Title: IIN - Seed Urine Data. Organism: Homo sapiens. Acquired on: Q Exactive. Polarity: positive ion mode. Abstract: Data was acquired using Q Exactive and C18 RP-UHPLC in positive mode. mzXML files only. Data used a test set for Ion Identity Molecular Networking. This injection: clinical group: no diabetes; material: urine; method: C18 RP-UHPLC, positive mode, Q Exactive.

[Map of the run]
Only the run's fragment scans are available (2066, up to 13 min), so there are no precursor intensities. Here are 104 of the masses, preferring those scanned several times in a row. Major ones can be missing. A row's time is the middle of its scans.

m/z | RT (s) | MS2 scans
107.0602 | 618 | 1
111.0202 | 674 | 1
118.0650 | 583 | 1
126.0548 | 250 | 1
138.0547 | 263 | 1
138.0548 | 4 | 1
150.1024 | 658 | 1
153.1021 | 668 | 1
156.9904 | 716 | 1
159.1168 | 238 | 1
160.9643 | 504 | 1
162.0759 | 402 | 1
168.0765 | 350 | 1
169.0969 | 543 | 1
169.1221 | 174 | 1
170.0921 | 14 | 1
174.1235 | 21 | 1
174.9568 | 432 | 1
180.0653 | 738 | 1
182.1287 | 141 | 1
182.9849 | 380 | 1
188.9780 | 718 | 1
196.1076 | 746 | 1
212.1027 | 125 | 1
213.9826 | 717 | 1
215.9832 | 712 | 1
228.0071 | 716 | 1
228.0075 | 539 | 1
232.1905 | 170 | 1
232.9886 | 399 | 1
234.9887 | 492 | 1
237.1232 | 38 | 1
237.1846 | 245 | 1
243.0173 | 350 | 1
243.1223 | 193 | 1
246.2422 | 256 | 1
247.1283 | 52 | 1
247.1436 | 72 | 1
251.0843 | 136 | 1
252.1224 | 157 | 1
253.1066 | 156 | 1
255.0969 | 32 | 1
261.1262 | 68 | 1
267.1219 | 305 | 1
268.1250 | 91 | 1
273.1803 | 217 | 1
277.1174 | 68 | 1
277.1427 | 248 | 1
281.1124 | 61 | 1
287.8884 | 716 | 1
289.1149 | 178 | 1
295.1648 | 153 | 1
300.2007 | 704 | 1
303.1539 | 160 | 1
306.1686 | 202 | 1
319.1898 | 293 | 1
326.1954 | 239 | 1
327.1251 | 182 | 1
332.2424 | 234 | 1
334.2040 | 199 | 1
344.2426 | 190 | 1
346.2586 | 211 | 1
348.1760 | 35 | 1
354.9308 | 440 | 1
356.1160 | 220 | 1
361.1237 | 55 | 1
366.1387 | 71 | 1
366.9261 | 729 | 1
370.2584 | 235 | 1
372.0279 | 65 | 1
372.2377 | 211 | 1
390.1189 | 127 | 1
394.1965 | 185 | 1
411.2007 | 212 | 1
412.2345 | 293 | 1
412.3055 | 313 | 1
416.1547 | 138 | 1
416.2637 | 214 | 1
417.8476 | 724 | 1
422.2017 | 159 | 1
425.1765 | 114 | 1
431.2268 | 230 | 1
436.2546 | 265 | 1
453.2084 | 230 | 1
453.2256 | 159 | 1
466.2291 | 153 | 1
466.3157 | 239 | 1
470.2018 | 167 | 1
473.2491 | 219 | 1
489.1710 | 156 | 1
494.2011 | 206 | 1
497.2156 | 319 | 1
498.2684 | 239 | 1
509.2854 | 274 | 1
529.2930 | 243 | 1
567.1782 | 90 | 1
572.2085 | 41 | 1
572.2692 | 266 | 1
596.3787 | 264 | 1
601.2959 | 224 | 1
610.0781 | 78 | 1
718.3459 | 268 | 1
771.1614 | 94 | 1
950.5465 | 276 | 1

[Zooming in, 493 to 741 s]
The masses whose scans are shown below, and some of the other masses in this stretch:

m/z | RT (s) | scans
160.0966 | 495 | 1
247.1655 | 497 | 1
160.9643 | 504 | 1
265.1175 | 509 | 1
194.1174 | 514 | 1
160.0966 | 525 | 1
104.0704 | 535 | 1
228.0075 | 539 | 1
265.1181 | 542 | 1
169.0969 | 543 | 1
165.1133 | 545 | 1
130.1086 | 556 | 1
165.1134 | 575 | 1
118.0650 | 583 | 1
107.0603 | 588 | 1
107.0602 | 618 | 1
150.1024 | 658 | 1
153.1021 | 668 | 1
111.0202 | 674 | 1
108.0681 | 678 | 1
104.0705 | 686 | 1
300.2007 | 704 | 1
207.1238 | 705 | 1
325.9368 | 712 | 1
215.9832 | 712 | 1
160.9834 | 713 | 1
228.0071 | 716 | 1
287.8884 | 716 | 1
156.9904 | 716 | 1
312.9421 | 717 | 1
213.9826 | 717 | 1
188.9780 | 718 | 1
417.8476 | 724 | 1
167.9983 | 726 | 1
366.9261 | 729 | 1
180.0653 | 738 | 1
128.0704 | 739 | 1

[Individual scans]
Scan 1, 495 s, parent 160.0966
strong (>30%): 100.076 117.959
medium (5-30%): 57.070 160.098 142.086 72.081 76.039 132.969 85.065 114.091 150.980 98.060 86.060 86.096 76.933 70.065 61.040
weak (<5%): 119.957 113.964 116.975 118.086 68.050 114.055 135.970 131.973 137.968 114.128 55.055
Fragments: 142.086 C7H12NO2+, 100.076 C5H10NO+, 72.081 C4H10N+, 57.070 C4H9+. Ion C7H14NO3+, likely [M+H]+ of C7H13NO3; structure open. Confidence 0.98.
Candidates for C7H13NO3 [M+H]+, with the chance of each: Gly-C5:0, CCCCC(=O)NCC(=O)O: 0.17; Isovalerylglycine, CC(C)CC(=O)NCC(=O)O: 0.05; 2-methylbutyrylglycine, CCC(C)C(=O)NCC(=O)O: 0.03; not listed: 0.75

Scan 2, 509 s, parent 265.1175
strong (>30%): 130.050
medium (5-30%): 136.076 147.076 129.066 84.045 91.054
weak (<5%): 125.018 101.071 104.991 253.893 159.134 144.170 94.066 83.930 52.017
Fragments: 147.076 C5H11N2O3+, 136.076 C8H10NO+, 130.050 C5H8NO3+, 129.066 C5H9N2O2+, 91.054 C7H7+, 84.045 C4H6NO+. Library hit: Phenylacetylglutamine; C13H16N2O4; [M+H]+; NC(=O)CCC(NC(=O)Cc1ccccc1)C(=O)O. Compound class: Organic acids and derivatives > Carboxylic acids and derivatives.

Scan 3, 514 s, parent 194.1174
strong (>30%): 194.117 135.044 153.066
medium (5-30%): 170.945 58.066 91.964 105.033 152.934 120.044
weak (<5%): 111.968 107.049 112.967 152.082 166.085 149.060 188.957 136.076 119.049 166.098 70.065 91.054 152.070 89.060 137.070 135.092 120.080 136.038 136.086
Assigned ions: 166.085 C9H12NO2+, 135.044 C8H7O2+, 120.044 C7H6NO+, 107.049 C7H7O+, 105.033 C7H5O+, 58.066 C3H8N+. The ion is C11H16NO2+. Confidence 0.96.

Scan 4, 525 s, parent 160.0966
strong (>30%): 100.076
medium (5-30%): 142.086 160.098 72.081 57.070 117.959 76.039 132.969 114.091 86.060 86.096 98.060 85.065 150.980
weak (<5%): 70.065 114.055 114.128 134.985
Peaks explained: 142.086 C7H12NO2+, 114.091 C6H12NO+, 100.076 C5H10NO+, 76.039 C2H6NO2+, 72.081 C4H10N+, 57.070 C4H9+. Ion C7H14NO3+, likely [M+H]+ of C7H13NO3; structure open. Confidence 0.97.
Candidates for C7H13NO3 [M+H]+, with the chance of each: Gly-C5:0, CCCCC(=O)NCC(=O)O: 0.16; Isovalerylglycine, CC(C)CC(=O)NCC(=O)O: 0.05; 2-methylbutyrylglycine, CCC(C)C(=O)NCC(=O)O: 0.03; not listed: 0.76

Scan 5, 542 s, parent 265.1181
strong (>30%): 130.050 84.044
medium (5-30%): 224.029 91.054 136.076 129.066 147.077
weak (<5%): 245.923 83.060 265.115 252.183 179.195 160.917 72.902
Neutral losses: C5H7NO3 (pyroglutamic acid) to 136.076. Diagnostic: 91.054 benzyl/tropylium. Level 2: Phenylacetylglutamine | C13H16N2O4 | [M+H]+ | c1ccc(CC(=O)NC(CCC(N)=O)C(=O)O)cc1. Belongs to Organic acids and derivatives / Carboxylic acids and derivatives.

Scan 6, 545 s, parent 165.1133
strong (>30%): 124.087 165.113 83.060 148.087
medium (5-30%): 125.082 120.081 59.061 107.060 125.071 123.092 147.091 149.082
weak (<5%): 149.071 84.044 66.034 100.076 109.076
Fragment formulas: 148.087 C8H10N3+, 124.087 C6H10N3+, 83.060 C4H7N2+. The ion is C8H13N4+. Confidence 1.00.

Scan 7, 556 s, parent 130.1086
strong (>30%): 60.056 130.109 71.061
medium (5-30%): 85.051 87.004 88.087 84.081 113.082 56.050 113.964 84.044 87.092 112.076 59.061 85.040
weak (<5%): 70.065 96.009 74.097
Assigned ions: 88.087 C3H10N3+, 71.061 C3H7N2+. Ion C4H12N5+, likely [M+H]+ of C4H11N5; structure open. Confidence 0.97. Class: Organonitrogen compounds.

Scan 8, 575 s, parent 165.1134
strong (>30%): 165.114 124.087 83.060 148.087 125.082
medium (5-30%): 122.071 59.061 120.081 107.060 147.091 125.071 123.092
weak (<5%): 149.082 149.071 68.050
Fragment formulas: 148.087 C8H10N3+, 124.087 C6H10N3+, 83.060 C4H7N2+. The ion is C8H13N4+. Confidence 1.00.

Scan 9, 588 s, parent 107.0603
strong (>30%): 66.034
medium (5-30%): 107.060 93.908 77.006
The ion is C6H7N2+. Confidence 0.98.

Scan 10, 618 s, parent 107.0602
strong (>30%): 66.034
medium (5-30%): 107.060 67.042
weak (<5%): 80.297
The ion is C6H7N2+. Confidence 1.00.

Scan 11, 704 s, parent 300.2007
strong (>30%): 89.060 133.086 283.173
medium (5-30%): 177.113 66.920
Assigned ions: 133.086 C6H13O3+, 89.060 C4H9O2+. Hexaethylene glycol, OCCOCCOCCOCCOCCOCCO or a close isomer (C12H26O7, [M+NH4]+). Confidence 0.94. Class: Organooxygen compounds.
Candidates for C12H26O7 [M+NH4]+, with the chance of each: Hexaethylene glycol, OCCOCCOCCOCCOCCOCCO: 0.47; not listed: 0.53

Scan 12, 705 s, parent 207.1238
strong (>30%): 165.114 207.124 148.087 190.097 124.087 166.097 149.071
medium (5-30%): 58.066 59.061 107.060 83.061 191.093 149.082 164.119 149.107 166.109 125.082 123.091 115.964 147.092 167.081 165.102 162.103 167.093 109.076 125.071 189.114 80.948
The ion is C10H15N4O+. This scan alone may not settle the call. Confidence 0.98.

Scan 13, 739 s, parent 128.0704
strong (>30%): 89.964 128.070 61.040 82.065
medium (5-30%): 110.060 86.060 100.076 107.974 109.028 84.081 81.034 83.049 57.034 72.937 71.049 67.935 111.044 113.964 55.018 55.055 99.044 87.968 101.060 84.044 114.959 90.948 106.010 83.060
Assigned product ions: 110.060 C6H8NO+, 82.065 C5H8N+. The ion is C6H10NO2+.

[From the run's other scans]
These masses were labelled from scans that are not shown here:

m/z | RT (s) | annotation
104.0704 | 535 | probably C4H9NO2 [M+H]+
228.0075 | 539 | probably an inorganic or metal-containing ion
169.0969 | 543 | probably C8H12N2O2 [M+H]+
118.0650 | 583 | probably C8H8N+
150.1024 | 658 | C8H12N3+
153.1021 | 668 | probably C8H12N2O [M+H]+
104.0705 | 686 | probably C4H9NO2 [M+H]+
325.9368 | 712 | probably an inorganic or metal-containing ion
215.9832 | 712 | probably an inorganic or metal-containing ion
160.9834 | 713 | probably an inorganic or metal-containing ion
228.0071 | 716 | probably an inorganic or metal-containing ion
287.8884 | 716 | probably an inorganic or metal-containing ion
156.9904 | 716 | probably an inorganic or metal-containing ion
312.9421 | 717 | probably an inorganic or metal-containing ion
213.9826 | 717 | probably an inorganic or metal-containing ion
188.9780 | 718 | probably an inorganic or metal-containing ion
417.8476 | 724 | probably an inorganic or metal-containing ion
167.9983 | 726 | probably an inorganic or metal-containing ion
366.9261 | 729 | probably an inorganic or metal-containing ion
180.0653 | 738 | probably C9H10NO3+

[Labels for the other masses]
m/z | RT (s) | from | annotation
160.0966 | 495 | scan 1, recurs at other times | probably C7H13NO3 [M+H]+ (perhaps background, or a peak's tail)
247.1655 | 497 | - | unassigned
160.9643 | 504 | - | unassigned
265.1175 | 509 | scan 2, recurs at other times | putatively Phenylacetylglutamine, C13H16N2O4 [M+H]+ (perhaps background, or a peak's tail)
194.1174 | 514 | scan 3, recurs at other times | C11H16NO2+ (perhaps background, or a peak's tail)
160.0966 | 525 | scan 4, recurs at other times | probably C7H13NO3 [M+H]+ (perhaps background, or a peak's tail)
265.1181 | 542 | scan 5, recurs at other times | putatively Phenylacetylglutamine, C13H16N2O4 [M+H]+ (perhaps background, or a peak's tail)
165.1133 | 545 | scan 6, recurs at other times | C8H13N4+ (perhaps background, or a peak's tail)
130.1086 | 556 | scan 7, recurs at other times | probably C4H11N5 [M+H]+ (perhaps background, or a peak's tail)
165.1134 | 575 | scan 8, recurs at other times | C8H13N4+ (perhaps background, or a peak's tail)
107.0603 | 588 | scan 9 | C6H7N2+
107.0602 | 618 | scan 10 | C6H7N2+
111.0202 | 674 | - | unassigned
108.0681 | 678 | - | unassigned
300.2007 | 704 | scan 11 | Hexaethylene glycol or an isomer, C12H26O7 [M+NH4]+, usually a lab contaminant
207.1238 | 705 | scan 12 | probably C10H15N4O+
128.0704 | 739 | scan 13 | probably C6H10NO2+